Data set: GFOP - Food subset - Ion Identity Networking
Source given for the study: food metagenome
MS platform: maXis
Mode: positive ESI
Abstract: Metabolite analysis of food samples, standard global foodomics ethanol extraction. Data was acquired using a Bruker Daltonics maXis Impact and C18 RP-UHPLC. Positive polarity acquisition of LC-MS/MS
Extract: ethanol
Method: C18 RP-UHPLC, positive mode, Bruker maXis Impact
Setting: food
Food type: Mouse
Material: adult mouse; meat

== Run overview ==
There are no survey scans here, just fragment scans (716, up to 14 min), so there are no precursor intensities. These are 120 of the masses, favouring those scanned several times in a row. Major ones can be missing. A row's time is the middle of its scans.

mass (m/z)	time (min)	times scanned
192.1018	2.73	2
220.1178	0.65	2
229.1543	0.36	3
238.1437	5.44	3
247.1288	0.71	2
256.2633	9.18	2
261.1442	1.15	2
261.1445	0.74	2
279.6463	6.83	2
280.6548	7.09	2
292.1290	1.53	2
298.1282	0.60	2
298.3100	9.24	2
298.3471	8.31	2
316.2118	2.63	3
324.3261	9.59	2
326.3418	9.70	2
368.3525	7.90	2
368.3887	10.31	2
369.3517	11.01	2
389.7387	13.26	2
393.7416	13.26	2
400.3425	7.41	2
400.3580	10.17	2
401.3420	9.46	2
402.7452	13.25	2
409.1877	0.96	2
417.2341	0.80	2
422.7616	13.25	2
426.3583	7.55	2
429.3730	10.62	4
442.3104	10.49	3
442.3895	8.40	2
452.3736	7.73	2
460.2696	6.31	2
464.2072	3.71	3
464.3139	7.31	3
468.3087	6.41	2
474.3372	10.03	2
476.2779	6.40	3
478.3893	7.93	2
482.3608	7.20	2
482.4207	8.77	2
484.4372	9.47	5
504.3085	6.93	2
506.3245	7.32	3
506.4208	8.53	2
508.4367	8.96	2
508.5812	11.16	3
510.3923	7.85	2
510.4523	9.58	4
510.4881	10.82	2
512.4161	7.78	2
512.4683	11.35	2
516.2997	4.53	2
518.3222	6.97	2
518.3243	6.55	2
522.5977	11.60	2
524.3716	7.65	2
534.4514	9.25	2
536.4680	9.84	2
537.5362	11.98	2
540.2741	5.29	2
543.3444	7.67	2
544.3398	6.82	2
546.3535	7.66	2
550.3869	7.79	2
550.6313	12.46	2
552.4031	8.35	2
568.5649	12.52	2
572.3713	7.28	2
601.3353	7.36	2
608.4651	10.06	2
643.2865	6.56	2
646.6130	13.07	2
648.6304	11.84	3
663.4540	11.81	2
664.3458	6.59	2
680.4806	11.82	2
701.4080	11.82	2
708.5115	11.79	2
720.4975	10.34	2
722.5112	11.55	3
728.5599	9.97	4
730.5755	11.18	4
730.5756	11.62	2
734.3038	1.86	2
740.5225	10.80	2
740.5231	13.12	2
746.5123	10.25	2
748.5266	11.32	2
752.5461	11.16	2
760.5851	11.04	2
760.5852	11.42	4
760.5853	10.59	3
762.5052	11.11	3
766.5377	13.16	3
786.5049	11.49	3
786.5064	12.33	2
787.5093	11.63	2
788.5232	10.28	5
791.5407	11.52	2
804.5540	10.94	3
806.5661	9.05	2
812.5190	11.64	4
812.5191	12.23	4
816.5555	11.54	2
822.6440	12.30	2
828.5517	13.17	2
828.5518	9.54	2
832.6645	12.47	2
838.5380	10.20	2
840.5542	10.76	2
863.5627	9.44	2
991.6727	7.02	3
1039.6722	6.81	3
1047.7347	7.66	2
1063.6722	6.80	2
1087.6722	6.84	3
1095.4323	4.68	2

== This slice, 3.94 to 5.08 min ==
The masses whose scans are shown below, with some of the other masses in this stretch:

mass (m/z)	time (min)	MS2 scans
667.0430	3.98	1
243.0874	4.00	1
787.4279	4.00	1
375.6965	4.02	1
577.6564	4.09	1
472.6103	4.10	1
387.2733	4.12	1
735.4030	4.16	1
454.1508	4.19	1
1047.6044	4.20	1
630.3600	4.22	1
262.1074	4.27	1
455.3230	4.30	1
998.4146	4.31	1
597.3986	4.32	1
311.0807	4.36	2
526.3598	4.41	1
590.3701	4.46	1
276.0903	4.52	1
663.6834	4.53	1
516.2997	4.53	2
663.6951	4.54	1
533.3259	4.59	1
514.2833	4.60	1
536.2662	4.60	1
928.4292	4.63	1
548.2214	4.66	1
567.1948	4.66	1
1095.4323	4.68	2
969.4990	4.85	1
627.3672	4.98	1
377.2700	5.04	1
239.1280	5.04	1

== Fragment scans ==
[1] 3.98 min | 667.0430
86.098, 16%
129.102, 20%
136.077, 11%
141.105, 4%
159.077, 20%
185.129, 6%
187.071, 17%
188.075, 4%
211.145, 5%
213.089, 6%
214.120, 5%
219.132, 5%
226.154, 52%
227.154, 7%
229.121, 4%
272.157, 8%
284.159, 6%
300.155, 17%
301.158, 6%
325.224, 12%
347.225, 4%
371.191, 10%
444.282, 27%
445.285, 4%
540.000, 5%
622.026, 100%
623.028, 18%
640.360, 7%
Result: Low-mass fragments fit 159.077 C6H11N2O3+, 129.102 C6H13N2O+. No confident formula. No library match.

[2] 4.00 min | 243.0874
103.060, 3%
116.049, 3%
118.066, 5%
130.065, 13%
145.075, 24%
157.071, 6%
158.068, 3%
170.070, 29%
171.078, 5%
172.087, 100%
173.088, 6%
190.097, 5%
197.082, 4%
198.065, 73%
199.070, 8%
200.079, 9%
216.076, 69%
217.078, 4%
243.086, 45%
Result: Level 2: lumichrome | C12H10N4O2 | [M+H]+ | Cc1cc2nc3[nH]c(=O)[nH]c(=O)c3nc2cc1C. Belongs to Organoheterocyclic compounds > Pteridines and derivatives.
Peak assignments:
  130.065 C9H8N+
  145.075 C9H9N2+
  172.087 C10H10N3+
  197.082 C11H9N4+
  216.076 C11H10N3O2+
  243.086 C12H11N4O2+ (precursor)

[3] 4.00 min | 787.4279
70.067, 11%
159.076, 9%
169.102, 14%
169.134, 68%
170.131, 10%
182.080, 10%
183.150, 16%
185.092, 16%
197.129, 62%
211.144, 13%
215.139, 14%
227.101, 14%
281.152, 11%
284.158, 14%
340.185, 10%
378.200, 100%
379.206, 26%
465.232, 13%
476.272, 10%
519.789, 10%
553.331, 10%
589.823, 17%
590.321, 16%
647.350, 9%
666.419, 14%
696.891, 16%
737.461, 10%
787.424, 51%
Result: Low-mass fragments fit 169.134 C9H17N2O+. No confident formula. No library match.

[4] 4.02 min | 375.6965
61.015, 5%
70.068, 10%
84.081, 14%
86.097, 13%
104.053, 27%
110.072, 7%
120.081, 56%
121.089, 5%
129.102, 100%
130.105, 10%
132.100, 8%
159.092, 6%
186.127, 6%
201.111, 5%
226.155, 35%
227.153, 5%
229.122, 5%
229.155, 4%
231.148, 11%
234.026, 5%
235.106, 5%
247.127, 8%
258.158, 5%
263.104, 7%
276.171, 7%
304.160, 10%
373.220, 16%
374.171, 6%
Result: Low-mass fragments fit 159.092 C10H11N2+, 129.102 C6H13N2O+, 120.081 C8H10N+, 110.072 C5H8N3+, 84.081 C5H10N+. No confident formula. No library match.

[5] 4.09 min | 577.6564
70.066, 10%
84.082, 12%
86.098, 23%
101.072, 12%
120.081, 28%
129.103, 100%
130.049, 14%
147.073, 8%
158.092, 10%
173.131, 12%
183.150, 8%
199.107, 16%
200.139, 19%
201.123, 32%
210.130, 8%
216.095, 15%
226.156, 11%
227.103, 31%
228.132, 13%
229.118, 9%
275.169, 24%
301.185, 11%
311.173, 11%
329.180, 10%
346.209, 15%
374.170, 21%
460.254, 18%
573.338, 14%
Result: Low-mass fragments fit 158.092 C6H12N3O2+, 129.103 C6H13N2O+, 120.081 C8H10N+. No confident formula. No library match.

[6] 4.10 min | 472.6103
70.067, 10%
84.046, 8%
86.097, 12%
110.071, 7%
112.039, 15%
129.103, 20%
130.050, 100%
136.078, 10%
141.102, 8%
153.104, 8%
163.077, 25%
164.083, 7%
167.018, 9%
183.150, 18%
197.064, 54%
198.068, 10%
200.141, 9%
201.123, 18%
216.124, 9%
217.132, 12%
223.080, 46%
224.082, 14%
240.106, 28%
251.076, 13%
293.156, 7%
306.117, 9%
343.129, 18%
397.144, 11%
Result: Low-mass fragments fit 141.102 C7H13N2O+, 130.050 C5H8NO3+, 129.103 C6H13N2O+. No confident formula. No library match.

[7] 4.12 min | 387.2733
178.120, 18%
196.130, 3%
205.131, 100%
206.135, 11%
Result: Composition C20H36N4NaO2+; not identified further.
Peak assignments:
  178.120 C9H17NNaO+
  205.131 C10H18N2NaO+

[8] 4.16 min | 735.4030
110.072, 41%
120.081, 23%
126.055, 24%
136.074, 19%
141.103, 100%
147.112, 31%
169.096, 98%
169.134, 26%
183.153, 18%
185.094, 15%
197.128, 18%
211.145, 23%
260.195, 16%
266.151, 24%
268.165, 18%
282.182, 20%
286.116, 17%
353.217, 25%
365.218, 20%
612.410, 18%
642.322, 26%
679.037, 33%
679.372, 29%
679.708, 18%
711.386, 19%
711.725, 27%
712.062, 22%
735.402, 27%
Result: Low-mass fragments fit 169.134 C9H17N2O+, 141.103 C7H13N2O+, 126.055 C6H8NO2+, 120.081 C8H10N+. No confident formula. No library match.

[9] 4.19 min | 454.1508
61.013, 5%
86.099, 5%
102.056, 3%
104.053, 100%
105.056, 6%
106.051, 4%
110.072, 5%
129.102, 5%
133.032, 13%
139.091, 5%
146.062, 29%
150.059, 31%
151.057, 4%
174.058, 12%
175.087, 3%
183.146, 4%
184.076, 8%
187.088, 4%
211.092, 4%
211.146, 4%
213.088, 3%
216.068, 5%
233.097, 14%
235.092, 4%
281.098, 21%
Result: Likely formula C17H31N3O5S3 ([M+H]+, ion C17H32N3O5S3+).
Peak assignments:
  104.053 C4H10NS+
  110.072 C5H8N3+
  129.102 C6H13N2O+
  133.032 C5H9O2S+
  150.059 C5H12NO2S+
  174.058 C7H12NO2S+
  187.088 C11H11N2O+
Possible structures for C17H31N3O5S3 [M+H]+ (probability):
  CSCCC(NC(=O)C(CCSC)NC(=O)C(CCSC)NC(C)=O)C(=O)O: 0.44
  not listed: 0.56

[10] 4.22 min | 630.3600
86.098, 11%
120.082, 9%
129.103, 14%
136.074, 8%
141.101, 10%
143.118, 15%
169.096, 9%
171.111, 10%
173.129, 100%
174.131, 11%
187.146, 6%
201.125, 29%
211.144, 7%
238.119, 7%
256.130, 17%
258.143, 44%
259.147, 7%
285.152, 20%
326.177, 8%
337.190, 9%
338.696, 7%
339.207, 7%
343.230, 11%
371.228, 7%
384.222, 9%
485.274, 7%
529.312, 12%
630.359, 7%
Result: Low-mass fragments fit 143.118 C7H15N2O+, 129.103 C6H13N2O+. No confident formula. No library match.

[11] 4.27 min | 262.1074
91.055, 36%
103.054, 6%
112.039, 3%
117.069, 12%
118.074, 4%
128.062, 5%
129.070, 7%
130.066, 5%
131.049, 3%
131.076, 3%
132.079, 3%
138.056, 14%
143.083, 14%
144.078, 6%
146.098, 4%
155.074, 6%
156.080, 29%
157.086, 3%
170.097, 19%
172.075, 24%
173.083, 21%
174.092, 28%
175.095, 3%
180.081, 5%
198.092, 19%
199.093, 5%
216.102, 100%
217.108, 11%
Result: Likely formula C14H15NO4 ([M+H]+, ion C14H16NO4+).
Peak assignments:
  91.055 C7H7+
  103.054 C8H7+
  117.069 C9H9+
  129.070 C10H9+
  156.080 C11H10N+
  170.097 C12H12N+
  174.092 C11H12NO+
  180.081 C13H10N+
  198.092 C13H12NO+
  216.102 C13H14NO2+

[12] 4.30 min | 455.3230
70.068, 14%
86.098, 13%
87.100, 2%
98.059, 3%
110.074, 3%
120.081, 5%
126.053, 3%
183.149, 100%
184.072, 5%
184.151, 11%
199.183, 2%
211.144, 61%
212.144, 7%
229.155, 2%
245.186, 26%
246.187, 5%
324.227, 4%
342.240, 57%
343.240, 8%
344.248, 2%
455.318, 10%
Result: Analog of diprotin A (CCC(C)C(N)C(=O)N1CCCC1C(=O)NC(C(=O)O)C(C)CC); mass difference +113.0841, +C6H11NO. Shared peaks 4, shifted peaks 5. So [M+H]+ of C23H42N4O5. Treat the relationship as a lead only.
Peak assignments:
  183.149 C10H19N2O+
  211.144 C11H19N2O2+
  229.155 C11H21N2O3+
  245.186 C12H25N2O3+
  342.240 C17H32N3O4+

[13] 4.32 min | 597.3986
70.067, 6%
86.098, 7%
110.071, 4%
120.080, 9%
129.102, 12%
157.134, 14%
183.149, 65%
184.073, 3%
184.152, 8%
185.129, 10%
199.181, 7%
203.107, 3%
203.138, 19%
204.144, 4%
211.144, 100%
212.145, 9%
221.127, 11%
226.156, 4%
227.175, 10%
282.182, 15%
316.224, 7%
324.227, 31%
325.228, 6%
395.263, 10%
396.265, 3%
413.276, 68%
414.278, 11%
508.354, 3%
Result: Tentative composition C29H53N6O7+.
Peak assignments:
  86.098 C5H12N+
  110.071 C5H8N3+
  120.080 C8H10N+
  129.102 C6H13N2O+
  157.134 C8H17N2O+
  183.149 C10H19N2O+
  185.129 C9H17N2O2+
  199.181 C11H23N2O+
  211.144 C11H19N2O2+
  221.127 C10H15N5O+•
  227.175 C12H23N2O2+
  282.182 C14H24N3O3+
  316.224 C15H30N3O4+
  413.276 C20H37N4O5+

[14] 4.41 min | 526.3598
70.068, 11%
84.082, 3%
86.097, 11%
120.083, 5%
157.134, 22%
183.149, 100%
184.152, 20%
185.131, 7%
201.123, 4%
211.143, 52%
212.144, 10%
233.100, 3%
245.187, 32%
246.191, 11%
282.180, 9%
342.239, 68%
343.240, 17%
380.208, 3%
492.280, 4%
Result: Likely formula C26H47N5O6 ([M+H]+, ion C26H48N5O6+).
Peak assignments:
  86.097 C5H12N+
  157.134 C8H17N2O+
  183.149 C10H19N2O+
  211.143 C9H17N5O+•
  245.187 C12H25N2O3+
  342.239 C17H32N3O4+

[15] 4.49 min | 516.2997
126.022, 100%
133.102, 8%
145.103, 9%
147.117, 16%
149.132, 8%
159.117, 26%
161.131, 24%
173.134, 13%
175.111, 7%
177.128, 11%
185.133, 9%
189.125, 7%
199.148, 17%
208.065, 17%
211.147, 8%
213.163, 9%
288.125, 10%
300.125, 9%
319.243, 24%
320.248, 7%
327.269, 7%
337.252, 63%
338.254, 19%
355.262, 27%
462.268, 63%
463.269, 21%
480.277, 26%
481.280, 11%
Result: Likely formula C26H45NO7S ([M+H]+, ion C26H46NO7S+). Class: Steroids and steroid derivatives.
Peak assignments:
  126.022 C2H8NO3S+
  133.102 C10H13+
  147.117 C11H15+
  149.132 C11H17+
  159.117 C12H15+
  173.134 C13H17+
  175.111 C12H15O+
  177.128 C12H17O+
  185.133 C14H17+
  199.148 C15H19+
  208.065 C7H14NO4S+
  211.147 C16H19+
  213.163 C16H21+
  319.243 C24H31+
  327.269 C23H35O+
  337.252 C24H33O+
  462.268 C26H40NO4S+
  480.277 C26H42NO5S+

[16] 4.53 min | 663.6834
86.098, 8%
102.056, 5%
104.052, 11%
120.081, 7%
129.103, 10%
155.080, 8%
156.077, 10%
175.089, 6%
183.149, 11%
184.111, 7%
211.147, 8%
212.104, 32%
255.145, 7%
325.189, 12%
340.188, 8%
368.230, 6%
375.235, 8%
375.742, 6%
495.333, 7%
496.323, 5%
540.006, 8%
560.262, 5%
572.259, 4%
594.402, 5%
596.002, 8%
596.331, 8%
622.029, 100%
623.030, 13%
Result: Low-mass fragments fit 156.077 C6H10N3O2+, 129.103 C6H13N2O+, 120.081 C8H10N+. No confident formula. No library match.

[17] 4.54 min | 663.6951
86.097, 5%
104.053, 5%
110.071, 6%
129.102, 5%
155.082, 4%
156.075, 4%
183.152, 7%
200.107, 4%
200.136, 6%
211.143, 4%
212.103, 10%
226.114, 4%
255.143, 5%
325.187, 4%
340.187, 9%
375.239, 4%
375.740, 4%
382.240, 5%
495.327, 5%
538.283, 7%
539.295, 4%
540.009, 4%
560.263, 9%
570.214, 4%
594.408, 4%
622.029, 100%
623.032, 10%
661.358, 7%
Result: Low-mass fragments fit 110.071 C5H8N3+, 86.097 C5H12N+. No confident formula. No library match.

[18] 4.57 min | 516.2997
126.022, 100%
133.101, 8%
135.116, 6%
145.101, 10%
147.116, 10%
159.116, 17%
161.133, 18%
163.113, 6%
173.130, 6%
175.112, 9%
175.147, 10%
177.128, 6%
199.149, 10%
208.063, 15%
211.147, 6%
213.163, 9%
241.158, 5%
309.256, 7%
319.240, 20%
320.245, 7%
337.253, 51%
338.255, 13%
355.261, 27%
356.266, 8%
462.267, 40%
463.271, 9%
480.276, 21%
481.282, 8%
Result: Likely formula C26H45NO7S ([M+H]+, ion C26H46NO7S+). Class: Steroids and steroid derivatives.
Peak assignments:
  126.022 C2H8NO3S+
  133.101 C10H13+
  135.116 C10H15+
  145.101 C11H13+
  147.116 C11H15+
  161.133 C12H17+
  163.113 C11H15O+
  175.112 C12H15O+
  177.128 C12H17O+
  199.149 C15H19+
  208.063 C7H14NO4S+
  337.253 C24H33O+
  462.267 C26H40NO4S+

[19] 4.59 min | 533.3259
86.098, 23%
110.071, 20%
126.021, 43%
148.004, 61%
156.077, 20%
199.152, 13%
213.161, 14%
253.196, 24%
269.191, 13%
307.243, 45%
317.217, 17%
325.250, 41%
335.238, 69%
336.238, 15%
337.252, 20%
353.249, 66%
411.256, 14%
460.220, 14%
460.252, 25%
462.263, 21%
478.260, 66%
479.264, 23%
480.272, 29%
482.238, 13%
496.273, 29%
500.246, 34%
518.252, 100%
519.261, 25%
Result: Elutes with scan 15, and together they fit one molecule, C26H45NO7S, as [M+H]+ there and [M+NH4]+ here. The ion is then C26H49N2O7S+.

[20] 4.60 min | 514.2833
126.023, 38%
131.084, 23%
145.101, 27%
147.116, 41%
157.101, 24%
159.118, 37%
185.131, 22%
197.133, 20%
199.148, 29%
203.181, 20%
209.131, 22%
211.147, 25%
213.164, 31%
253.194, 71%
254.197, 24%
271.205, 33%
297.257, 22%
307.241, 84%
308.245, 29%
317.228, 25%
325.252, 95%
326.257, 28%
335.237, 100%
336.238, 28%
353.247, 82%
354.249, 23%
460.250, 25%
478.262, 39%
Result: Likely formula C26H43NO7S ([M+H]+, ion C26H44NO7S+). Class: Steroids and steroid derivatives.
Peak assignments:
  126.023 C2H8NO3S+
  145.101 C11H13+
  147.116 C11H15+
  157.101 C12H13+
  159.118 C12H15+
  197.133 C15H17+
  199.148 C15H19+
  213.164 C16H21+
  271.205 C19H27O+
  317.228 C24H29+
  325.252 C23H33O+
  335.237 C24H31O+
  353.247 C24H33O2+
  460.250 C23H40O7S+•
  478.262 C26H40NO5S+
Possible structures for C26H43NO7S [M+H]+ (probability):
  CC(=CCC(=O)NCCS(=O)(=O)O)C1CCC2C3C(O)C(O)C4CC(O)CCC4(C)C3CCC12C (in silico): 0.20
  CC(C=CC(=O)NCCS(=O)(=O)O)C1CCC2C3C(O)CC4CC(O)CCC4(C)C3CC(O)C12C (in silico): 0.03
  not listed: 0.77

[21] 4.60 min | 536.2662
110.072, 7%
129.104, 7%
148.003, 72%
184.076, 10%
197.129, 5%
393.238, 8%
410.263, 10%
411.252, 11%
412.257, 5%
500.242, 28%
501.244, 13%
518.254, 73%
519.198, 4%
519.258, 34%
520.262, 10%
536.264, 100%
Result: Appears at about the same time as scan 20, and together they fit one molecule, C26H43NO7S, as [M+H]+ there and [M+Na]+ here. [M+Na]+ of C26H43NO7S; a weak lead is CC(CCC(=O)NCCS(=O)(=O)O)C1CCC2C3C(O)CC4CC(O)CCC4(C)C3CC(=O)C12C or something close to it. Class: Steroids and steroid derivatives.
Peak assignments:
  411.252 C24H36NaO4+
  518.254 C26H41NNaO6S+
  536.264 C26H43NNaO7S+ (precursor)

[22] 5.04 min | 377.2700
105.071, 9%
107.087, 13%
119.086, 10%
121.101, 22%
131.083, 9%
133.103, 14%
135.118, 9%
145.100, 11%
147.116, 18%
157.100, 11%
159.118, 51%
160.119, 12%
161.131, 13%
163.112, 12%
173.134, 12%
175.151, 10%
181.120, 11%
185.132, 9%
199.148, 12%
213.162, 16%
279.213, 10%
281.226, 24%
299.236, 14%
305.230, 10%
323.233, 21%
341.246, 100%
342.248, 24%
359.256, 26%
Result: Low-mass fragments fit 163.112 C11H15O+, 121.101 C9H13+, 119.086 C9H11+. No confident formula. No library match.

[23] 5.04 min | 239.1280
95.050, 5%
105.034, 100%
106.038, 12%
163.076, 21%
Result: Likely formula C13H18O4 ([M+H]+, ion C13H19O4+). Class: Benzene and substituted derivatives.
Peak assignments:
  95.050 C6H7O+
  105.034 C7H5O+
  163.076 C10H11O2+
Possible structures for C13H18O4 [M+H]+ (probability):
  1-(2-hydroxypropoxy)propan-2-yl benzoate, CC(O)COCC(C)OC(=O)c1ccccc1: 0.12
  3-(3-hydroxypropoxy)propyl benzoate, O=C(OCCCOCCCO)c1ccccc1: 0.09
  2-(2-hydroxypropoxy)propyl benzoate, CC(O)COC(C)COC(=O)c1ccccc1: 0.08
  1-(1-hydroxypropan-2-yloxy)propan-2-yl benzoate, CC(CO)OCC(C)OC(=O)c1ccccc1: 0.05
  2-(1-hydroxypropan-2-yloxy)propyl benzoate, CC(CO)OC(C)COC(=O)c1ccccc1: 0.04
  not listed: 0.62

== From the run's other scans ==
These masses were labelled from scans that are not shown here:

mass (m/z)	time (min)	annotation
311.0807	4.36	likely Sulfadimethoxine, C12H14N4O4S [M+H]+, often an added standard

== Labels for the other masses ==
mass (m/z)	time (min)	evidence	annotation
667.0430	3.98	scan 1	not assigned
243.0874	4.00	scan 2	putatively lumichrome, C12H10N4O2 [M+H]+
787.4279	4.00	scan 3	not assigned
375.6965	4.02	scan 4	not assigned
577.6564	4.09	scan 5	not assigned
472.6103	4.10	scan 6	not assigned
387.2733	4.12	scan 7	C20H36N4NaO2+
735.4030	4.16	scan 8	not assigned
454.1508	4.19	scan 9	probably C17H31N3O5S3 [M+H]+
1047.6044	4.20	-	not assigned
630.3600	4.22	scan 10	not assigned
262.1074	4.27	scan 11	probably C14H15NO4 [M+H]+
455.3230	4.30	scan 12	probably C23H42N4O5 [M+H]+
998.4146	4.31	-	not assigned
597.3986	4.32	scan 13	tentatively C29H53N6O7+
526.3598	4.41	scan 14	probably C26H47N5O6 [M+H]+
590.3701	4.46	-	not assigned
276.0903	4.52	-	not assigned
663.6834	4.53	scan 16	not assigned
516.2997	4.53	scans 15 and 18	probably C26H45NO7S [M+H]+
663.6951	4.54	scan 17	not assigned
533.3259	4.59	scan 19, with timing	probably [M+NH4]+ of the molecule that gives 516.2997 (C26H45NO7S)
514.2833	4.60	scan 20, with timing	probably [M+H]+ of the molecule that gives 536.2662 (C26H43NO7S)
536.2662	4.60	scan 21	tentatively CC(CCC(=O)NCCS(=O)(=O)O)C1CCC2C3C(O)CC4CC(O)CCC4(C)C3CC(=O)C12C or an isomer, C26H43NO7S [M+Na]+
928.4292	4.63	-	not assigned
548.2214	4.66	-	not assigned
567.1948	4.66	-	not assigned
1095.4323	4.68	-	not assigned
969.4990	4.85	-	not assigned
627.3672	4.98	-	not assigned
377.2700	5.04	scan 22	not assigned
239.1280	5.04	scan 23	probably C13H18O4 [M+H]+

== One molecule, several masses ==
- At 4.53 min, 2 masses probably come from one molecule, C26H45NO7S: 516.2997 [M+H]+ and 533.3259 [M+NH4]+.
- At 4.60 min, 2 masses probably come from one molecule, tentatively CC(CCC(=O)NCCS(=O)(=O)O)C1CCC2C3C(O)CC4CC(O)CCC4(C)C3CC(=O)C12C or an isomer (C26H43NO7S): 536.2662 [M+Na]+ and 514.2833 [M+H]+.